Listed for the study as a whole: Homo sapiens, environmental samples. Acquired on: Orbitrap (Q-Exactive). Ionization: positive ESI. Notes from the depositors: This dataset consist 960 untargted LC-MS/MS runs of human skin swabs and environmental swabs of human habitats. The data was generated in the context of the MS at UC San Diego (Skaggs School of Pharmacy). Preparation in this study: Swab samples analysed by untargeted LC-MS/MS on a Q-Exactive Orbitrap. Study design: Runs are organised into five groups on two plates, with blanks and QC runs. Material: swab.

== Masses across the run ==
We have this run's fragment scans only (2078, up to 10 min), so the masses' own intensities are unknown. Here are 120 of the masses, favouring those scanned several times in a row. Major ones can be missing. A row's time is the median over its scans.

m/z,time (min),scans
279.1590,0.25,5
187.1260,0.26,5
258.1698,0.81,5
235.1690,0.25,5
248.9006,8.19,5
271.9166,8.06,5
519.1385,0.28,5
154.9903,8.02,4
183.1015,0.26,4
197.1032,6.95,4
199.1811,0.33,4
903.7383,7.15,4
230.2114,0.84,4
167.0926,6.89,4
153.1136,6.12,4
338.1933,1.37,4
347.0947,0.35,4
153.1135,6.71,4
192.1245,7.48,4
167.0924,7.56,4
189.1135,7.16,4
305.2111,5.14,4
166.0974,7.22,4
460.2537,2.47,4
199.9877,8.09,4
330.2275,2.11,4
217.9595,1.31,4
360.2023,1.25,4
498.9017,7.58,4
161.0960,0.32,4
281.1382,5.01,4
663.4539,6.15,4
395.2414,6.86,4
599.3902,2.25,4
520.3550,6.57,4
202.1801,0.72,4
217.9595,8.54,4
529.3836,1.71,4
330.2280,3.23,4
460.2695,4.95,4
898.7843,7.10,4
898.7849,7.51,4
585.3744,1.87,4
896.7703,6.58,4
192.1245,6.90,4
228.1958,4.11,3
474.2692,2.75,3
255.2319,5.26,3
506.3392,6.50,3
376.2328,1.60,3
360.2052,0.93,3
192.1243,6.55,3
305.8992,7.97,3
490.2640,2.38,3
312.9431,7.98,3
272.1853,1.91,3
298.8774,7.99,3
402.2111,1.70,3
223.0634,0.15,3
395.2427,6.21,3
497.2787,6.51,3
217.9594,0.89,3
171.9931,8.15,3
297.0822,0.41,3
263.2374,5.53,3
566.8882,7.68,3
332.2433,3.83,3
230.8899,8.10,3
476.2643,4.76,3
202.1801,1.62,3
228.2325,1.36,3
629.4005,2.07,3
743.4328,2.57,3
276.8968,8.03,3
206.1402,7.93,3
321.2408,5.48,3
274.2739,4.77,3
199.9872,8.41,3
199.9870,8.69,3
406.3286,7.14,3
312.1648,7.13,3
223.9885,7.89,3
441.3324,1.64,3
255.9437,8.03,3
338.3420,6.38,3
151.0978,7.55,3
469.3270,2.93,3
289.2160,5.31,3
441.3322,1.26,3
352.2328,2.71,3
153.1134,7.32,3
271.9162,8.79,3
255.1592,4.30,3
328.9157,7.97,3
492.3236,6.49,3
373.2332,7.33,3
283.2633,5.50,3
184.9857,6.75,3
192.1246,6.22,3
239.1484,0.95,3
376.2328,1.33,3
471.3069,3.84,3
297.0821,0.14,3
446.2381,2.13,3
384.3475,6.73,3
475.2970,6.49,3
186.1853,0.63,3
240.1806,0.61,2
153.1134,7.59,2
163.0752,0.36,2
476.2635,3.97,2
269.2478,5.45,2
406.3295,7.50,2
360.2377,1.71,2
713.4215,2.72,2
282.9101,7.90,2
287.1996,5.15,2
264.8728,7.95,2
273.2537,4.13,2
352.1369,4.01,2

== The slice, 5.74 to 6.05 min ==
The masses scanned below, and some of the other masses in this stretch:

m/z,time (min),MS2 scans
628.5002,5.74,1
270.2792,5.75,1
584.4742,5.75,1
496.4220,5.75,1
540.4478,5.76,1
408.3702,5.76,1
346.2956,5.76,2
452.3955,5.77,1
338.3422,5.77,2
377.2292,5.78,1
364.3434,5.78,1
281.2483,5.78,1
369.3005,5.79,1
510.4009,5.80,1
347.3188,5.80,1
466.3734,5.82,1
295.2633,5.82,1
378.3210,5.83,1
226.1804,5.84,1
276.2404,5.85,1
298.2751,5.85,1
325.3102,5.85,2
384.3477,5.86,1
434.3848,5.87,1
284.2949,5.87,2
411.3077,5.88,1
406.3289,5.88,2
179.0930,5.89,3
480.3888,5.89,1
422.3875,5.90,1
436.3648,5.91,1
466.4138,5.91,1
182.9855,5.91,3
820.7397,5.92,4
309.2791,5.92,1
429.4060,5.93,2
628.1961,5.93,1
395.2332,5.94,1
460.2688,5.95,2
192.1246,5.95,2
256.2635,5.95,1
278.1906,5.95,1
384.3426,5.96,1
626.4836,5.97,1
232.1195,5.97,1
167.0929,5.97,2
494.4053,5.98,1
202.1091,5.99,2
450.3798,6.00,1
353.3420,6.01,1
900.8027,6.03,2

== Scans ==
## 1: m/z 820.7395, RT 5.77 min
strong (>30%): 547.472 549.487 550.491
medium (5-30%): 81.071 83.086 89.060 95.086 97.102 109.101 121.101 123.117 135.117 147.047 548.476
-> triacylglycerol; TG 48:2; C51H94O6; [M+NH4]+. Sum composition; the individual chains are not resolved.
Fragment ions:
- 81.071 C6H9+
- 83.086 C6H11+
- 95.086 C7H11+
- 97.102 C7H13+
- 109.101 C8H13+
- 121.101 C9H13+
- 135.117 C10H15+
- 547.472 C35H63O4+
- 549.487 C35H65O4+

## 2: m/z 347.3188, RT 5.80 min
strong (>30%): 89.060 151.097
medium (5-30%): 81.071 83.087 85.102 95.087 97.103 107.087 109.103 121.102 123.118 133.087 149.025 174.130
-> By mass alone: 133.087 C6H13O3+, 121.102 C9H13+, 107.087 C8H11+, 89.060 C4H9O2+, 85.102 C6H13+, 81.071 C6H9+.

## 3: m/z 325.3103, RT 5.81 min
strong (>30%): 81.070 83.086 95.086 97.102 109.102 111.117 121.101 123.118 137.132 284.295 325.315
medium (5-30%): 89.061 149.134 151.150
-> Ion C21H41O2+, likely [M+H]+ of C21H40O2; structure open. Confidence 0.75.
Fragment ions:
- 81.070 C6H9+
- 83.086 C6H11+
- 95.086 C7H11+
- 97.102 C7H13+
- 109.102 C8H13+
- 111.117 C8H15+
- 121.101 C9H13+
- 137.132 C10H17+
- 325.315 C21H41O2+ (precursor)

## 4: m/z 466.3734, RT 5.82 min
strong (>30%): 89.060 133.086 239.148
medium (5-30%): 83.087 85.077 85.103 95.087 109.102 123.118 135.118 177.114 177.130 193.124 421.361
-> Ion C24H52NO7+, likely [M+NH4]+ of C24H48O7; structure open. Confidence 0.89. Likely class: Carboxylic acids and derivatives. This scan alone may not settle the call.
Fragment ions:
- 83.087 C6H11+
- 109.102 C8H13+
- 135.118 C10H15+
- 193.124 C12H17O2+

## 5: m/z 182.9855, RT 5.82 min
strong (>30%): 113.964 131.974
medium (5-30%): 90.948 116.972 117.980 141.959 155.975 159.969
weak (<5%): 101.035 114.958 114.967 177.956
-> Likely inorganic or metal-containing ion. Confidence 0.80.

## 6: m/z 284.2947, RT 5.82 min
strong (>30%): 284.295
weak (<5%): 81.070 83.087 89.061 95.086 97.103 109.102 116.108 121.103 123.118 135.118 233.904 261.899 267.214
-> Ion formula C18H38NO+; adduct and structure open.

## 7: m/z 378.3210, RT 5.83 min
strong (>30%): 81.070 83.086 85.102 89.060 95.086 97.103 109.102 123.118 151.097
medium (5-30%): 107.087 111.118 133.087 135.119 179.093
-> Ion C20H44NO5+, likely [M+NH4]+ of C20H40O5; structure open. Confidence 0.80.
Fragment ions:
- 81.070 C6H9+
- 83.086 C6H11+
- 85.102 C6H13+
- 95.086 C7H11+
- 109.102 C8H13+
- 151.097 C6H15O4+
- 179.093 C7H15O5+

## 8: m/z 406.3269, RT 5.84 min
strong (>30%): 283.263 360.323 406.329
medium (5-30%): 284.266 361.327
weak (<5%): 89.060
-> Tentative composition C23H45NNaO3+. This ion alone may not settle the call. Confidence 0.60.
Fragment ions:
- 283.263 C18H35O2+
- 360.323 C22H43NNaO+ loss of CH2O2
- 406.329 C23H45NNaO3+ (precursor)

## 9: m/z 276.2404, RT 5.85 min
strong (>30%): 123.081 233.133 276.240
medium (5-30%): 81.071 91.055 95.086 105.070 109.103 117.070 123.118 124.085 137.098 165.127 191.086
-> By mass alone: 95.086 C7H11+.

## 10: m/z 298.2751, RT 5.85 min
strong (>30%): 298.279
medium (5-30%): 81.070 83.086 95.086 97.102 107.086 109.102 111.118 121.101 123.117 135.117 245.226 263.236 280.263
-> Formula candidates: C18H36NO2+ 0.83. Top candidate: [M+H]+ of C18H35NO2. Assuming C18H36NO2+: assigned ions: 280.263 C18H34NO+, 263.236 C18H31O+, 245.226 C18H29+, 135.117 C10H15+, 121.101 C9H13+, 109.102 C8H13+, 107.086 C8H11+, 97.102 C7H13+, 95.086 C7H11+, 83.086 C6H11+, 81.070 C6H9+.

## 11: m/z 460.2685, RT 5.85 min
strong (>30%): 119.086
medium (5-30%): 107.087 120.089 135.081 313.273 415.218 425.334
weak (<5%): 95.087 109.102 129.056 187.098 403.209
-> Tentative composition C26H38NO6+. This scan alone may not settle the call. Confidence 0.81.
Fragment ions:
- 95.087 C7H11+
- 107.087 C8H11+
- 109.102 C8H13+
- 119.086 C9H11+
- 135.081 C9H11O+

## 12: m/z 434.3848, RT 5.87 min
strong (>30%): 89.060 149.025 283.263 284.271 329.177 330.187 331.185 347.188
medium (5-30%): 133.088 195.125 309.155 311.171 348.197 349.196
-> Tentative composition C24H52NO5+. This scan alone may not settle the call. Much of the strong signal is not assigned to this ion.

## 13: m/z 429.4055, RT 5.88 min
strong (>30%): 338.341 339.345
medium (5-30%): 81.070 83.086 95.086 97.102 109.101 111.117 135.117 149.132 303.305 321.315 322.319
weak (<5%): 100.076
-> By mass alone: 149.132 C11H17+, 135.117 C10H15+, 111.117 C8H15+, 109.101 C8H13+, 97.102 C7H13+, 95.086 C7H11+, 83.086 C6H11+, 81.070 C6H9+.

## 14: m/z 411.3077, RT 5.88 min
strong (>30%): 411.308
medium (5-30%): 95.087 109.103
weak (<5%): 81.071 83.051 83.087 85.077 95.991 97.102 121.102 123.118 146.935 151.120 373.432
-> By mass alone: 121.102 C9H13+, 97.102 C7H13+, 85.077 C4H9N2+, 81.071 C6H9+.

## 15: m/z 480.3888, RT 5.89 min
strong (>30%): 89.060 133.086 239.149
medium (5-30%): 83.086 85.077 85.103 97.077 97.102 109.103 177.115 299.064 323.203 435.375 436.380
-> Formula candidates: C25H54NO7+ 0.52. Top candidate: [M+NH4]+ of C25H50O7. Assuming C25H54NO7+: peaks explained: 239.149 C10H23O6+, 97.102 C7H13+, 83.086 C6H11+.

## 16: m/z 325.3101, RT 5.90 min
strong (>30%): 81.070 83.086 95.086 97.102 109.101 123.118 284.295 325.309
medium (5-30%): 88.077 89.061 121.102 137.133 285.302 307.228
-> By mass alone: 137.133 C10H17+, 121.102 C9H13+, 109.101 C8H13+, 97.102 C7H13+, 95.086 C7H11+, 83.086 C6H11+, 81.070 C6H9+.

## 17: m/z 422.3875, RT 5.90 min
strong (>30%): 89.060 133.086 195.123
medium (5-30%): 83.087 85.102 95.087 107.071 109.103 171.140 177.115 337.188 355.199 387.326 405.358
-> By mass alone: 107.071 C4H11O3+, 89.060 C4H9O2+, 85.102 C6H13+, 83.087 C6H11+.

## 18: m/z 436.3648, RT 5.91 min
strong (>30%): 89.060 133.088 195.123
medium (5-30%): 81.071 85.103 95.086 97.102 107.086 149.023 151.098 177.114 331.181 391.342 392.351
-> By mass alone: 107.086 C8H11+, 97.102 C7H13+, 95.086 C7H11+, 89.060 C4H9O2+, 81.071 C6H9+.

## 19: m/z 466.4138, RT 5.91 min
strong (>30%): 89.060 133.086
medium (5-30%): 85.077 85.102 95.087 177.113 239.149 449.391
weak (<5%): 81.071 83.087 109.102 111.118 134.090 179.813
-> [M+NH4]+ of C25H52O6; a weak lead is CCCCCCCCCCCCCCCOCCOCCOCCOCCOCCO or something close to it. Confidence 0.52. Likely class: Organooxygen compounds.
Fragment ions:
- 83.087 C6H11+
- 85.102 C6H13+
- 109.102 C8H13+
- 111.118 C8H15+
- 239.149 C10H23O6+

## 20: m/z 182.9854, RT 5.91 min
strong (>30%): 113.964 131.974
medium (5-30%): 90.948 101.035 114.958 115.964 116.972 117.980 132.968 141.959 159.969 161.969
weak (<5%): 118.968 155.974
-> Likely inorganic or metal-containing ion. Confidence 0.80.

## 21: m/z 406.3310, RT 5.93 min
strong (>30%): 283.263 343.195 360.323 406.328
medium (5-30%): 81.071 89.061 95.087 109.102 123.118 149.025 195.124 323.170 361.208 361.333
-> Tentative composition C23H45NNaO3+. This ion alone may not settle the call. Confidence 0.75.
Fragment ions:
- 81.071 C6H9+
- 95.087 C7H11+
- 109.102 C8H13+
- 283.263 C18H35O2+
- 360.323 C22H43NNaO+ loss of CH2O2
- 406.328 C23H45NNaO3+ (precursor)

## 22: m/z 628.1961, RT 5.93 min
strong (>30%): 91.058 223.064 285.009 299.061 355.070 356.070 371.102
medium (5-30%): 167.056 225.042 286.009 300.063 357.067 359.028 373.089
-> Likely siloxane background ion. Confidence 0.95.

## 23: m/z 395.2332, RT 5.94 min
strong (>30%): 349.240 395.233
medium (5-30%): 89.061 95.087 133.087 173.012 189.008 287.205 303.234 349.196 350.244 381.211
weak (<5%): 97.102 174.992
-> By mass alone: 133.087 C6H13O3+, 97.102 C7H13+, 95.087 C7H11+, 89.061 C4H9O2+.

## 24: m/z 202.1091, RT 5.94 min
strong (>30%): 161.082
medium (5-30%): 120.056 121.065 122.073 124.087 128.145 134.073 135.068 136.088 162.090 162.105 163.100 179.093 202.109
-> Tentative composition C10H12N5+. This scan alone may not settle the call. Confidence 0.77.
Fragment ions:
- 120.056 C6H6N3+ loss of C4H6N2
- 122.073 C6H8N3+ loss of C4H4N2
- 124.087 C6H10N3+ loss of C4H2N2
- 134.073 C7H8N3+ loss of C3H4N2
- 136.088 C7H10N3+ loss of C3H2N2
- 161.082 C8H9N4+ loss of C2H3N
- 202.109 C10H12N5+ (precursor)

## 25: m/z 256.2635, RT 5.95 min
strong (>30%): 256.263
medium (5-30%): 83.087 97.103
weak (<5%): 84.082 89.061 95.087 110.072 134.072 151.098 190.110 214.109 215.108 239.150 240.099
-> Ion formula C16H34NO+; adduct and structure open. This scan alone may not settle the call.

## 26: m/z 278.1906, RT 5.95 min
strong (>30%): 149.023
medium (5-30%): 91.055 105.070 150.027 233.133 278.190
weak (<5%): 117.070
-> Ion formula C20H24N+; adduct and structure open. Much of the strong signal is not assigned to this ion.

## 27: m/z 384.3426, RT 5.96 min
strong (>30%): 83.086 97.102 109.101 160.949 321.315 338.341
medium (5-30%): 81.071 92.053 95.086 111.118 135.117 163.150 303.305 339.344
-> By mass alone: 135.117 C10H15+, 111.118 C8H15+, 109.101 C8H13+, 97.102 C7H13+, 95.086 C7H11+, 83.086 C6H11+, 81.071 C6H9+.

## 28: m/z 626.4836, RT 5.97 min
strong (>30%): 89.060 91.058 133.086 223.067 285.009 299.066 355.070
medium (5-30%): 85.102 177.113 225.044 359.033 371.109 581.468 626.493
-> Likely siloxane background ion. Confidence 0.95.

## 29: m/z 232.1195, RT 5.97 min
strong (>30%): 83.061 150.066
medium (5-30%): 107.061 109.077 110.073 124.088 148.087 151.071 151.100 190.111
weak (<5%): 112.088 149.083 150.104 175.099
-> Tentative composition C11H14N5O+. The call may need more than this one scan. Confidence 0.70.
Fragment ions:
- 83.061 C4H7N2+
- 107.061 C6H7N2+
- 109.077 C6H9N2+
- 148.087 C8H10N3+ loss of C3H4N2O
- 150.066 C7H8N3O+ loss of C4H6N2

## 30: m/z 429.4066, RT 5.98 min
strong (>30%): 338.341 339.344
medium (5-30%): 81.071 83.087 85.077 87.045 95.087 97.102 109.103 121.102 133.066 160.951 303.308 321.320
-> By mass alone: 121.102 C9H13+, 97.102 C7H13+, 87.045 C4H7O2+, 83.087 C6H11+, 81.071 C6H9+.

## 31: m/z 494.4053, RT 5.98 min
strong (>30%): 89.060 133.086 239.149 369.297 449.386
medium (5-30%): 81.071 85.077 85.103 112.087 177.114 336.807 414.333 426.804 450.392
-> Ion C26H56NO7+, likely [M+NH4]+ of C26H52O7; structure open. This scan alone may not settle the call. Confidence 0.75.
Fragment ions:
- 81.071 C6H9+
- 239.149 C10H23O6+
- 449.386 C25H53O6+ loss of CH3NO

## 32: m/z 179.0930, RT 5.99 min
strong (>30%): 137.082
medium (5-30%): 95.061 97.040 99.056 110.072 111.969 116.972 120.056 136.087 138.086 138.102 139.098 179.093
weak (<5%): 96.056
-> Ion C8H11N4O+, likely [M+H]+ of C8H10N4O; structure open. Confidence 0.83.
Fragment ions:
- 95.061 C5H7N2+ loss of C3H4N2O
- 97.040 C4H5N2O+ loss of C4H6N2
- 99.056 C4H7N2O+ loss of C4H4N2
- 110.072 C5H8N3+ loss of C3H3NO
- 120.056 C6H6N3+ loss of C2H5NO
- 136.087 C7H10N3+ loss of HNCO
- 137.082 C6H9N4+ loss of C2H2O
- 179.093 C8H11N4O+ (precursor)

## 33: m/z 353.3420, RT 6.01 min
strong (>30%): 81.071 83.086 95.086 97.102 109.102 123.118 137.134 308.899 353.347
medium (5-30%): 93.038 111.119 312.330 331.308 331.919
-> Formula candidates: C23H45O2+ 0.71. Top candidate: [M+H]+ of C23H44O2. Assuming C23H45O2+: fragments: 109.102 C8H13+, 97.102 C7H13+, 95.086 C7H11+, 83.086 C6H11+, 81.071 C6H9+.

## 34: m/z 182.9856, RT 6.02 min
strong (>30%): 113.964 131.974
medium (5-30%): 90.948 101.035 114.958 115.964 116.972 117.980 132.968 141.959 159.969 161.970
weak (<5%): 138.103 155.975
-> Likely inorganic or metal-containing ion. Confidence 0.80.

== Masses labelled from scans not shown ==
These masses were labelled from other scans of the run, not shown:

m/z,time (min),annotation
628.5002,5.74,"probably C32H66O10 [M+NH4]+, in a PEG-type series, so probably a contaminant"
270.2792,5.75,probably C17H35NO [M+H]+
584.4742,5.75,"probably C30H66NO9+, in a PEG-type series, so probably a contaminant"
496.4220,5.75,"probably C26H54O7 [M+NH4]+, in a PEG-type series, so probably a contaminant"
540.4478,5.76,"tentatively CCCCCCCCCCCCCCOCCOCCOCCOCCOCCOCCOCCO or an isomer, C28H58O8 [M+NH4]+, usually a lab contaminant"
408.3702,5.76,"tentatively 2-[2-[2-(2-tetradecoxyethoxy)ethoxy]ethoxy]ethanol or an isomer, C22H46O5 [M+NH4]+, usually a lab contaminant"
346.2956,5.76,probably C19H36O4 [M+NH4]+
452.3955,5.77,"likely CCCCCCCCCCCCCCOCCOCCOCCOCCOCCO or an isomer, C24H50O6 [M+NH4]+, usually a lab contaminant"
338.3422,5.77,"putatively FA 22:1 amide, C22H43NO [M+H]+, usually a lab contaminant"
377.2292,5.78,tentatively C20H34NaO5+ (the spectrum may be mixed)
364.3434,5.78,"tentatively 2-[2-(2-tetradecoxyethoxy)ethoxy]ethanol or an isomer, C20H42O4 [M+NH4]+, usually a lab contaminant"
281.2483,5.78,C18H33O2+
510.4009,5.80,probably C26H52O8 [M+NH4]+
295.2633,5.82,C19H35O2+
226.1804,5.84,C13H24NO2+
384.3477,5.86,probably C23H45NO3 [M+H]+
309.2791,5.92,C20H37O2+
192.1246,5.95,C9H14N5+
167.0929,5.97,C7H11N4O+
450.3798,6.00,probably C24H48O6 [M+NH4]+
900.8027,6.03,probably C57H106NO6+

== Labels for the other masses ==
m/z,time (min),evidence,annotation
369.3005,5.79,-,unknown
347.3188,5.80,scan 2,unknown
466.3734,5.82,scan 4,probably C24H48O7 [M+NH4]+
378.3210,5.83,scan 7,probably C20H40O5 [M+NH4]+
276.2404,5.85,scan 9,unknown
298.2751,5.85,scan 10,unknown
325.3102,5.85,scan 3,probably C21H40O2 [M+H]+
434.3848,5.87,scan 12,tentatively C24H52NO5+ (the spectrum may be mixed)
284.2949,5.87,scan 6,probably C18H38NO+
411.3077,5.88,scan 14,unknown
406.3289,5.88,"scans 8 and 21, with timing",probably [M+Na]+ of the molecule that gives 384.3477 (C23H45NO3)
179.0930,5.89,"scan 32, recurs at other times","probably C8H10N4O [M+H]+ (perhaps background, or a peak's tail)"
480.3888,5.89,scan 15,unknown
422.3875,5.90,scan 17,unknown
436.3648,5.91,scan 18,unknown
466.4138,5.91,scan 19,"tentatively CCCCCCCCCCCCCCCOCCOCCOCCOCCOCCO or an isomer, C25H52O6 [M+NH4]+, usually a lab contaminant"
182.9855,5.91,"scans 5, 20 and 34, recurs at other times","probably an inorganic or metal-containing ion (perhaps background, or a peak's tail)"
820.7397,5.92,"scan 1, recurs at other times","TG 48:2, C51H94O6 [M+NH4]+ (perhaps background, or a peak's tail)"
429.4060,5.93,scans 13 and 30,unknown
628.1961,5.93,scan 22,probably a siloxane background ion
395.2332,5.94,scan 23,unknown
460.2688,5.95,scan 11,tentatively C26H38NO6+
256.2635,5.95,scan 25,probably C16H34NO+
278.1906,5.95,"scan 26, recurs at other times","probably C20H24N+ (the spectrum may be mixed) (perhaps background, or a peak's tail)"
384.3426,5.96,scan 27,unknown
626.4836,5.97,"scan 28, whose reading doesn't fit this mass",unknown
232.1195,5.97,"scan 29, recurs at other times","tentatively C11H14N5O+ (perhaps background, or a peak's tail)"
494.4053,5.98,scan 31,probably C26H52O7 [M+NH4]+
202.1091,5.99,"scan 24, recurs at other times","tentatively C10H12N5+ (perhaps background, or a peak's tail)"
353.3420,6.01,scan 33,unknown

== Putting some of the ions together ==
- At 5.86 min, 2 masses probably come from one molecule, C23H45NO3: 384.3477 [M+H]+ and 406.3289 [M+Na]+.